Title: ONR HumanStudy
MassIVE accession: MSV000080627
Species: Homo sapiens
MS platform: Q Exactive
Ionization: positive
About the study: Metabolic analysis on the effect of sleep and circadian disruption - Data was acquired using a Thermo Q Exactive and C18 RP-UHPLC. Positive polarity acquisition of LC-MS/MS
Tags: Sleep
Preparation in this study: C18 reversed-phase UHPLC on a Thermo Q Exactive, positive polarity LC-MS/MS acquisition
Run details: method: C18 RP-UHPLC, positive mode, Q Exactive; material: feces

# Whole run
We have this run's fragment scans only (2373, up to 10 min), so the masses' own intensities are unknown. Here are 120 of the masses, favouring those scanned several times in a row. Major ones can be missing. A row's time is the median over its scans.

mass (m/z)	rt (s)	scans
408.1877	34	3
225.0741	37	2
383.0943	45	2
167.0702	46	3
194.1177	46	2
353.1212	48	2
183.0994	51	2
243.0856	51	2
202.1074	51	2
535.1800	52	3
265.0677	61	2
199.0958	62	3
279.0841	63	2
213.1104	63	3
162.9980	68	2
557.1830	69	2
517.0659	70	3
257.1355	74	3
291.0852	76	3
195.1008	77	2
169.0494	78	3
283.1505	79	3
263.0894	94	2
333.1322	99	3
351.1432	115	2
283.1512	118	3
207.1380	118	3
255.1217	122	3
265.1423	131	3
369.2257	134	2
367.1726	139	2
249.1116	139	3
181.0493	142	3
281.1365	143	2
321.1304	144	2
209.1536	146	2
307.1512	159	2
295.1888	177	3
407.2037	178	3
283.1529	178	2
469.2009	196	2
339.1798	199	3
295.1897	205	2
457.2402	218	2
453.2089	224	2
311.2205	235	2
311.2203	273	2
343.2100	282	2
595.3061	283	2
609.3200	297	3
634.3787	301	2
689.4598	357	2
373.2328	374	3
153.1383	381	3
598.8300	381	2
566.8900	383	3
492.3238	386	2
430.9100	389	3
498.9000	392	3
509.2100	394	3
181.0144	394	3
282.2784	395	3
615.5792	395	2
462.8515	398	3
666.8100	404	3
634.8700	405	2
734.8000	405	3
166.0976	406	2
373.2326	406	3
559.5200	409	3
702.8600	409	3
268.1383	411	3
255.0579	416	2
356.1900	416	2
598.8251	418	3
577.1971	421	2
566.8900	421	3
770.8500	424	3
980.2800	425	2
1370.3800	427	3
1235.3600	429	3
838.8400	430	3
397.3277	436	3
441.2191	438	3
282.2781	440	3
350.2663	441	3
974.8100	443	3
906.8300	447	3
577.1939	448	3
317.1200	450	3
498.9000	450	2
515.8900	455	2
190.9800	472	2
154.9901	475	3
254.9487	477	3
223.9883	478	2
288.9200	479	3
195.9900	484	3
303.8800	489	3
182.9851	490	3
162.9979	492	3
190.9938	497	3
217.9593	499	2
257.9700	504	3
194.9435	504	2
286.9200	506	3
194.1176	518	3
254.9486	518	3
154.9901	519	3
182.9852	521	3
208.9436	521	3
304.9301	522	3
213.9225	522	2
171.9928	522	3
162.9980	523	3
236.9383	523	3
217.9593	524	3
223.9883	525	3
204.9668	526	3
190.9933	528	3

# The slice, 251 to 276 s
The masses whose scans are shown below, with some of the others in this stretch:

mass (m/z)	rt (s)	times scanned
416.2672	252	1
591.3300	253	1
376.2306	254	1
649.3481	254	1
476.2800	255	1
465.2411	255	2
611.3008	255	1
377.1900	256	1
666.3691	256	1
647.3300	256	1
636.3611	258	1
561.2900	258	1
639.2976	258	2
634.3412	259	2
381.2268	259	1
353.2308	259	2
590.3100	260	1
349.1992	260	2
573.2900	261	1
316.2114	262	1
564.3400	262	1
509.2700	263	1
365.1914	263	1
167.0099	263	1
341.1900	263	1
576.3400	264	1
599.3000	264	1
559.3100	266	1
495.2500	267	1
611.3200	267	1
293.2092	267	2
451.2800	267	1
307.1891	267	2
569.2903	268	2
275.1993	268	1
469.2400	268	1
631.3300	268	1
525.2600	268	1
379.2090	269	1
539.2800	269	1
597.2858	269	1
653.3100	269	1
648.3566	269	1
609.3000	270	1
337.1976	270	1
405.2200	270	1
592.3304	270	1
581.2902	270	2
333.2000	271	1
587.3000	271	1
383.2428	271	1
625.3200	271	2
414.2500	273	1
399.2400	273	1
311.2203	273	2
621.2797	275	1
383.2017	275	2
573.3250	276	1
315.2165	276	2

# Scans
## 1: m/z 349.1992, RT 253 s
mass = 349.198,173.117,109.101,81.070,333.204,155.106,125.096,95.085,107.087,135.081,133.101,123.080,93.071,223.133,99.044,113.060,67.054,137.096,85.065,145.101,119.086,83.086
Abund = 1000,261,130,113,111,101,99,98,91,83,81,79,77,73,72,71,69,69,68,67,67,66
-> Ion formula probably C20H29O5+. Possibly formed in the source. Estimated probability 0.88.
Assigned peaks: 349.198 = C20H29O5+ (precursor); 223.133 = C13H19O3+ (C7H10O2 lost); 173.117 = C9H17O3+ (C11H12O2 lost); 155.106 = C9H15O2+ (C11H14O3 lost); 145.101 = C11H13+; 137.096 = C9H13O+; 133.101 = C10H13+; 119.086 = C9H11+; 113.060 = C6H9O2+; 109.101 = C8H13+; 107.087 = C8H11+; 99.044 = C5H7O2+; 95.085 = C7H11+; 93.071 = C7H9+; 85.065 = C5H9O+; 83.086 = C6H11+; 81.070 = C6H9+; 67.054 = C5H7+

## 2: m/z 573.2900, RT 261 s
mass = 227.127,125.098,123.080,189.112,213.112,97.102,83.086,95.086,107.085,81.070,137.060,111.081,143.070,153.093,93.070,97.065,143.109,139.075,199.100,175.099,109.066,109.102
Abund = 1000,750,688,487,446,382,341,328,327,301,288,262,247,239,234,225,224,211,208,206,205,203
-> Small ions: 109.102 C8H13+, 109.066 C7H9O+, 107.085 C8H11+, 97.102 C7H13+, 95.086 C7H11+, 93.070 C7H9+, 83.086 C6H11+, 81.070 C6H9+. No confident formula. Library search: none.

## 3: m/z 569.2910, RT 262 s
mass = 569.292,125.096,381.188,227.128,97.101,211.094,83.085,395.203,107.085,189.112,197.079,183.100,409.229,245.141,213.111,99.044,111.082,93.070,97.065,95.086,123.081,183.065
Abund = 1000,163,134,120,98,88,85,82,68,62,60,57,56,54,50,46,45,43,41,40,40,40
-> Ion formula probably C27H46NaO11+.
Assigned peaks: 569.292 = C27H46NaO11+ (precursor); 227.128 = C12H19O4+; 211.094 = C9H16NaO4+; 197.079 = C8H14NaO4+; 189.112 = C9H17O4+; 183.065 = C9H11O4+; 111.082 = C7H11O+; 107.085 = C8H11+; 99.044 = C5H7O2+; 97.101 = C7H13+; 97.065 = C6H9O+; 95.086 = C7H11+; 93.070 = C7H9+; 83.085 = C6H11+

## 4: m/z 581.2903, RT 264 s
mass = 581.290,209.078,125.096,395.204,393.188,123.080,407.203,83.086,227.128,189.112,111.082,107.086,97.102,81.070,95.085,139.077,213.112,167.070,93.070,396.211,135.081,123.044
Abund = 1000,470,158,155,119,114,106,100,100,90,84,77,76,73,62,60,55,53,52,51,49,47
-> Ion formula probably C30H45O11+. This ion alone may not settle the call. Estimated probability 0.57.
Assigned peaks: 581.290 = C30H45O11+ (precursor); 407.203 = C22H31O7+ (C8H14O4 lost); 395.204 = C21H31O7+ (C9H14O4 lost); 393.188 = C21H29O7+ (C9H16O4 lost); 227.128 = C12H19O4+; 213.112 = C11H17O4+; 189.112 = C9H17O4+; 167.070 = C9H11O3+; 123.044 = C7H7O2+; 111.082 = C7H11O+; 107.086 = C8H11+; 97.102 = C7H13+; 95.085 = C7H11+; 93.070 = C7H9+; 83.086 = C6H11+; 81.070 = C6H9+

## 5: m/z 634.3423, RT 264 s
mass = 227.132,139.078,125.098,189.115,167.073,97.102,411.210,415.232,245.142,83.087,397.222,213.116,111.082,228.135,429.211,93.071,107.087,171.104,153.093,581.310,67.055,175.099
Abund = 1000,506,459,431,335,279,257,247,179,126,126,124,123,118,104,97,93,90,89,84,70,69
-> Ion formula probably C30H52NO13+. This ion alone may not settle the call. Estimated probability 0.87.
Assigned peaks: 429.211 = C21H33O9+; 415.232 = C21H35O8+; 397.222 = C21H33O7+; 107.087 = C8H11+; 97.102 = C7H13+; 93.071 = C7H9+; 83.087 = C6H11+; 67.055 = C5H7+

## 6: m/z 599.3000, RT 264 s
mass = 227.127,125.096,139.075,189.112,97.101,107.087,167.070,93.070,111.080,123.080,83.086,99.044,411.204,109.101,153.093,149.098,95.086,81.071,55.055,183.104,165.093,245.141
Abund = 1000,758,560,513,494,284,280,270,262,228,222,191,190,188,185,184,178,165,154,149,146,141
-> Ion C30H47O12+, likely [M+H]+ of C30H46O12; structure open. Estimated probability 0.75.
Assigned peaks: 411.204 = C21H31O8+ (C9H16O4 lost); 227.127 = C12H19O4+; 189.112 = C9H17O4+; 167.070 = C9H11O3+; 139.075 = C8H11O2+; 111.080 = C7H11O+; 109.101 = C8H13+; 107.087 = C8H11+; 99.044 = C5H7O2+; 97.101 = C7H13+; 95.086 = C7H11+; 93.070 = C7H9+; 83.086 = C6H11+; 81.071 = C6H9+; 55.055 = C4H7+

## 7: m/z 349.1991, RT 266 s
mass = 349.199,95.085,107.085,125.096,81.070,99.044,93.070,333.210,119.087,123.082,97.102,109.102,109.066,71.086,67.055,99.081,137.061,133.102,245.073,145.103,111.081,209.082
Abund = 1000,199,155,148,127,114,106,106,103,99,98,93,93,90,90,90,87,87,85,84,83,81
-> Ion formula probably C18H30NaO5+. A better scan would help confirm this. Estimated probability 0.74.
Assigned peaks: 349.199 = C18H30NaO5+ (precursor); 209.082 = C11H13O4+; 133.102 = C10H13+; 119.087 = C9H11+; 111.081 = C7H11O+; 109.102 = C8H13+; 109.066 = C7H9O+; 107.085 = C8H11+; 99.081 = C6H11O+; 99.044 = C5H7O2+; 97.102 = C7H13+; 95.085 = C7H11+; 93.070 = C7H9+; 81.070 = C6H9+; 71.086 = C5H11+; 67.055 = C5H7+

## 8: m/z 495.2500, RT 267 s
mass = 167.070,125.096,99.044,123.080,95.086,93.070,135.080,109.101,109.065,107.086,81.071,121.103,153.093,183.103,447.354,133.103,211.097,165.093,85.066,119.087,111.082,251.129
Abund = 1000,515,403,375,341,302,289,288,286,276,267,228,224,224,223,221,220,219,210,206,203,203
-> Small ions: 111.082 C7H11O+, 109.101 C8H13+, 107.086 C8H11+, 95.086 C7H11+, 93.070 C7H9+, 81.071 C6H9+. No confident formula. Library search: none.

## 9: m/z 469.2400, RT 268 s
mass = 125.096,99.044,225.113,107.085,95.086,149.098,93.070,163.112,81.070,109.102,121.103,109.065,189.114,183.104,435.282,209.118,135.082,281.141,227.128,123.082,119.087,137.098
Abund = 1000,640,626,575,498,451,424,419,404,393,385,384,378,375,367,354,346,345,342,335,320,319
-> Ion C22H38NaO9+, likely [M+Na]+ of C22H38O9; structure open. Estimated probability 0.89.
Assigned peaks: 281.141 = C15H21O5+; 227.128 = C12H19O4+; 225.113 = C12H17O4+; 209.118 = C12H17O3+; 163.112 = C11H15O+; 109.102 = C8H13+; 109.065 = C7H9O+; 107.085 = C8H11+; 99.044 = C5H7O2+; 95.086 = C7H11+; 93.070 = C7H9+; 81.070 = C6H9+

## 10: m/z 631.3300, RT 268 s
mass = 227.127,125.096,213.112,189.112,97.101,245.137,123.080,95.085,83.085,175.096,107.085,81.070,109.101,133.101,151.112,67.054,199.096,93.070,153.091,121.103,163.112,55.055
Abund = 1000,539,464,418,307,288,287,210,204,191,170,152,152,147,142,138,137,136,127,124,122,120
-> Small ions: 133.101 C10H13+, 109.101 C8H13+, 107.085 C8H11+, 97.101 C7H13+, 95.085 C7H11+, 93.070 C7H9+, 83.085 C6H11+, 81.070 C6H9+, 67.054 C5H7+, 55.055 C4H7+. Candidate ion formulas, none certain: C31H51O13+ 0.14. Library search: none.

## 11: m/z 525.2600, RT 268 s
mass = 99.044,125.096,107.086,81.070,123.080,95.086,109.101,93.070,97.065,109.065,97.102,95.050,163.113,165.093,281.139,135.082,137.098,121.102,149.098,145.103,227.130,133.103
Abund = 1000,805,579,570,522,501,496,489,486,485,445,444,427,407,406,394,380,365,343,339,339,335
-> Small ions: 109.101 C8H13+, 107.086 C8H11+, 97.102 C7H13+, 95.086 C7H11+, 93.070 C7H9+, 81.070 C6H9+. No confident formula. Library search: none.

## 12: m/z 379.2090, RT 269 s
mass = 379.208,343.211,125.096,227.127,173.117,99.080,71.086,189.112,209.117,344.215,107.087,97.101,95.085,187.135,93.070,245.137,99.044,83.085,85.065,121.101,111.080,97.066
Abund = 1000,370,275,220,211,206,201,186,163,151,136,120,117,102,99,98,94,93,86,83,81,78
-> Ion formula probably C19H32NaO6+. This ion alone may not settle the call. Estimated probability 0.79.
Assigned peaks: 379.208 = C19H32NaO6+ (precursor); 209.117 = C12H17O3+ (C7H15NaO3 lost); 189.112 = C9H17O4+ (C10H15NaO2 lost); 173.117 = C9H17O3+; 111.080 = C7H11O+; 107.087 = C8H11+; 99.080 = C6H11O+; 99.044 = C5H7O2+; 97.101 = C7H13+; 97.066 = C6H9O+; 95.085 = C7H11+; 93.070 = C7H9+; 85.065 = C5H9O+; 83.085 = C6H11+; 71.086 = C5H11+

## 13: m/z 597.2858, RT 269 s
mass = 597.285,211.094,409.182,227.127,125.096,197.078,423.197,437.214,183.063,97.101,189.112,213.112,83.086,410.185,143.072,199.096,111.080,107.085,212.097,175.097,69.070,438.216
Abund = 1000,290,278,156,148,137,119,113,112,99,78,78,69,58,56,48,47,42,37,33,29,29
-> Ion formula probably C28H46NaO12+.
Assigned peaks: 597.285 = C28H46NaO12+ (precursor); 423.197 = C20H32NaO8+ (C8H14O4 lost); 227.127 = C12H19O4+; 213.112 = C11H17O4+; 211.094 = C9H16NaO4+; 199.096 = C10H15O4+; 197.078 = C8H14NaO4+; 189.112 = C9H17O4+; 183.063 = C7H12NaO4+; 175.097 = C8H15O4+; 111.080 = C7H11O+; 107.085 = C8H11+; 97.101 = C7H13+; 83.086 = C6H11+; 69.070 = C5H9+

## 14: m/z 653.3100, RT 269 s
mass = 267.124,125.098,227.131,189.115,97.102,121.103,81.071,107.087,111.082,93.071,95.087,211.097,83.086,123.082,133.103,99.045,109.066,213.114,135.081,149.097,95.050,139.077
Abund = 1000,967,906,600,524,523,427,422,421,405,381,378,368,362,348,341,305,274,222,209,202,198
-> Small ions: 109.066 C7H9O+, 107.087 C8H11+, 99.045 C5H7O2+, 97.102 C7H13+, 95.087 C7H11+, 93.071 C7H9+, 83.086 C6H11+, 81.071 C6H9+. No confident formula. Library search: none.

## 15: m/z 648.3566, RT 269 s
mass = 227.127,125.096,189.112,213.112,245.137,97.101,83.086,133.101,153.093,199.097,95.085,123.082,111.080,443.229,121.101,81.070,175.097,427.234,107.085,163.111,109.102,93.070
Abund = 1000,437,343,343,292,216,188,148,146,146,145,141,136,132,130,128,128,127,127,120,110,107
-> Small ions: 133.101 C10H13+, 109.102 C8H13+, 97.101 C7H13+, 95.085 C7H11+, 93.070 C7H9+, 83.086 C6H11+, 81.070 C6H9+. Candidate ion formulas, none certain: C31H54NO13+ 0.15. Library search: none.

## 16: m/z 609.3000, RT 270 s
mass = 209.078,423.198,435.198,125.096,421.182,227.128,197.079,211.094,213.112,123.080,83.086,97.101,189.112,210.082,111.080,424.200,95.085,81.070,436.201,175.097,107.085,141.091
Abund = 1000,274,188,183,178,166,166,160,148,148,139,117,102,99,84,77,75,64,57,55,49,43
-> Small ions: 97.101 C7H13+, 95.085 C7H11+, 83.086 C6H11+, 81.070 C6H9+. No confident formula. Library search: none.

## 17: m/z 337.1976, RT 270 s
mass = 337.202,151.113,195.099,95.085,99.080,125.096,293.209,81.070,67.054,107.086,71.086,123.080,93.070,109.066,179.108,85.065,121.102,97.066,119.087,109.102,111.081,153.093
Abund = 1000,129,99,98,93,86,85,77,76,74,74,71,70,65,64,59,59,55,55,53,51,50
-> Losses from the precursor: CO2 to 293.209. Small ions: 111.081 C7H11O+, 109.102 C8H13+, 109.066 C7H9O+, 107.086 C8H11+, 95.085 C7H11+, 93.070 C7H9+, 81.070 C6H9+, 71.086 C5H11+, 67.054 C5H7+. No confident formula. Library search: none.

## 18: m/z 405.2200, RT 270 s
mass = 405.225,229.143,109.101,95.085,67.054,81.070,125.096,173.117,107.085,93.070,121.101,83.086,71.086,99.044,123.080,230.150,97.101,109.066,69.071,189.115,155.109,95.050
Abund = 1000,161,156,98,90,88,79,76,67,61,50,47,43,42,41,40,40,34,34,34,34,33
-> Small ions: 109.101 C8H13+, 109.066 C7H9O+, 107.085 C8H11+, 97.101 C7H13+, 95.085 C7H11+, 95.050 C6H7O+, 93.070 C7H9+, 83.086 C6H11+, 81.070 C6H9+, 71.086 C5H11+, 69.071 C5H9+, 67.054 C5H7+. No confident formula. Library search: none.

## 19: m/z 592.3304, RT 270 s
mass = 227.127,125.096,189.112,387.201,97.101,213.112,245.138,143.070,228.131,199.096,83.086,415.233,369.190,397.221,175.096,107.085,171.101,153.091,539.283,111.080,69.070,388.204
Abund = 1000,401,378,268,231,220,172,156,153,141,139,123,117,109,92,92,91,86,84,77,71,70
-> Ion formula probably C28H50NO12+.
Assigned peaks: 539.283 = C28H43O10+ (2 H2O + NH3 lost); 415.233 = C21H35O8+ (C7H15NO4 lost); 397.221 = C21H33O7+ (C7H17NO5 lost); 387.201 = C19H31O8+; 369.190 = C19H29O7+; 245.138 = C12H21O5+; 227.127 = C12H19O4+; 213.112 = C11H17O4+; 199.096 = C10H15O4+; 189.112 = C9H17O4+; 175.096 = C8H15O4+; 171.101 = C9H15O3+; 143.070 = C7H11O3+; 111.080 = C7H11O+; 107.085 = C8H11+; 97.101 = C7H13+; 83.086 = C6H11+; 69.070 = C5H9+

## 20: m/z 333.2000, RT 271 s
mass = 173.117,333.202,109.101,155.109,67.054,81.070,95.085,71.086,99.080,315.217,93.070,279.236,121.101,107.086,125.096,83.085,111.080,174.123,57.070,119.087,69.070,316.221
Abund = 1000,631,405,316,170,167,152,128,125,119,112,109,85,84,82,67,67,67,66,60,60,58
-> Small ions: 109.101 C8H13+, 107.086 C8H11+, 95.085 C7H11+, 93.070 C7H9+, 83.085 C6H11+, 81.070 C6H9+, 71.086 C5H11+, 69.070 C5H9+, 67.054 C5H7+, 57.070 C4H9+. No confident formula. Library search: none.

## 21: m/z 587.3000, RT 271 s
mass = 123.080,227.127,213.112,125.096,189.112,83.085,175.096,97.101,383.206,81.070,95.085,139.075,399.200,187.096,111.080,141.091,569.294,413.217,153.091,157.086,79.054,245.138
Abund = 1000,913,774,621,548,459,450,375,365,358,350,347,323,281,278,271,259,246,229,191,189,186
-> Ion C29H47O12+, likely [M+H]+ of C29H46O12; structure open. Estimated probability 0.78.
Assigned peaks: 569.294 = C29H45O11+ (H2O lost); 413.217 = C21H33O8+ (C8H14O4 lost); 399.200 = C20H31O8+ (C9H16O4 lost); 383.206 = C20H31O7+; 245.138 = C12H21O5+; 227.127 = C12H19O4+; 213.112 = C11H17O4+; 189.112 = C9H17O4+; 187.096 = C9H15O4+; 175.096 = C8H15O4+; 157.086 = C8H13O3+; 141.091 = C8H13O2+; 139.075 = C8H11O2+; 111.080 = C7H11O+; 97.101 = C7H13+; 95.085 = C7H11+; 83.085 = C6H11+; 81.070 = C6H9+; 79.054 = C6H7+

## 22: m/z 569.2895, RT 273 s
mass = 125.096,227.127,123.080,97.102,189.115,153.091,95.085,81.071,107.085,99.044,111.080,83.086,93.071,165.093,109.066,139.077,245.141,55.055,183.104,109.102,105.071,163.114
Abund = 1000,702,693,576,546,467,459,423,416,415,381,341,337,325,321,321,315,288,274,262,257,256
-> Elutes with scan 21, and together they fit one molecule, C29H46O12, as [M+H]+ there and [M+H-H2O]+ here. From this scan alone: Small ions: 109.102 C8H13+, 109.066 C7H9O+, 107.085 C8H11+, 105.071 C8H9+, 97.102 C7H13+, 95.085 C7H11+, 93.071 C7H9+, 83.086 C6H11+, 81.071 C6H9+, 55.055 C4H7+. No confident formula. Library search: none.

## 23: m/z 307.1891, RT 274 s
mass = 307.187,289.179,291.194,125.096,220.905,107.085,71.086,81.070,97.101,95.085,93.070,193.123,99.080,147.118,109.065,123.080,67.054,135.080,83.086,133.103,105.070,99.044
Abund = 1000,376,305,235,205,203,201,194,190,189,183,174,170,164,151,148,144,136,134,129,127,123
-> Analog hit: FA 18:3;O2 | [M+H-H2O]+ | delta +13.9793 | +O -H2. 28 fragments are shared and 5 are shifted. That gives C18H27O4+. The link is tentative.
Assigned peaks: 307.187 = C18H27O4+ (precursor); 289.179 = C18H25O3+ (H2O lost); 109.065 = C7H9O+ (C11H18O3 lost); 107.085 = C8H11+; 105.070 = C8H9+; 99.044 = C5H7O2+; 97.101 = C7H13+; 95.085 = C7H11+; 93.070 = C7H9+; 83.086 = C6H11+; 81.070 = C6H9+; 67.054 = C5H7+

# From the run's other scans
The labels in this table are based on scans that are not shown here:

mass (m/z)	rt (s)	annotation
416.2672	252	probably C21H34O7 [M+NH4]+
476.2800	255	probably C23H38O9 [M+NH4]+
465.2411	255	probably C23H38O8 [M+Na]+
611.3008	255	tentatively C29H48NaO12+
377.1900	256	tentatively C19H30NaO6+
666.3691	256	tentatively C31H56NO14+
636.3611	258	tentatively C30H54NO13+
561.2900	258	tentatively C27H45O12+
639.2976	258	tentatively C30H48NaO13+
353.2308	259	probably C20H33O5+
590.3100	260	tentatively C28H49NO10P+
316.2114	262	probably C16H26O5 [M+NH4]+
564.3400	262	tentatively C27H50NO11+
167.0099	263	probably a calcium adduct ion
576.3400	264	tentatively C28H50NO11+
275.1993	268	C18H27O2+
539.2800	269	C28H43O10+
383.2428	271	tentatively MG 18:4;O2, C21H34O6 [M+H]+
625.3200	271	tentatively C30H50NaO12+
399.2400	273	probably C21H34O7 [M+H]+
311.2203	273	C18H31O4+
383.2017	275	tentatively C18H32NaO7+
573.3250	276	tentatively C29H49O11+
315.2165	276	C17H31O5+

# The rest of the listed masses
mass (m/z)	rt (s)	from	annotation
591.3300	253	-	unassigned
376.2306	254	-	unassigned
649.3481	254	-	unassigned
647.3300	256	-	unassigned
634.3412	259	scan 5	tentatively C30H52NO13+
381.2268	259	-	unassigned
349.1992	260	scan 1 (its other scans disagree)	tentatively C20H29O5+
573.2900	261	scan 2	unassigned
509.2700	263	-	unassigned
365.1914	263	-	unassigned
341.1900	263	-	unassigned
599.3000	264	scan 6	probably C30H46O12 [M+H]+
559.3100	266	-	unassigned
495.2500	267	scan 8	unassigned
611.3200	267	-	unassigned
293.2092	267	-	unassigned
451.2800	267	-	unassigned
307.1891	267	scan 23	C18H27O4+
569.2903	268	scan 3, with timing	tentatively C27H46NaO11+, though it may just be [M+H-H2O]+ of the molecule that gives 587.3000 (C29H46O12)
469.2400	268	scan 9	probably C22H38O9 [M+Na]+
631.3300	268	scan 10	unassigned
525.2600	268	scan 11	unassigned
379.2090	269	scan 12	tentatively C19H32NaO6+
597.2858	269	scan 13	tentatively C28H46NaO12+
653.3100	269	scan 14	unassigned
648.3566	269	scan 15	unassigned
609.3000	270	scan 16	unassigned
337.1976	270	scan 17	unassigned
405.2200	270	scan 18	unassigned
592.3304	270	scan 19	tentatively C28H50NO12+
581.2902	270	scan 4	tentatively C30H45O11+
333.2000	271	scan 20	unassigned
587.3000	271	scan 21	probably C29H46O12 [M+H]+
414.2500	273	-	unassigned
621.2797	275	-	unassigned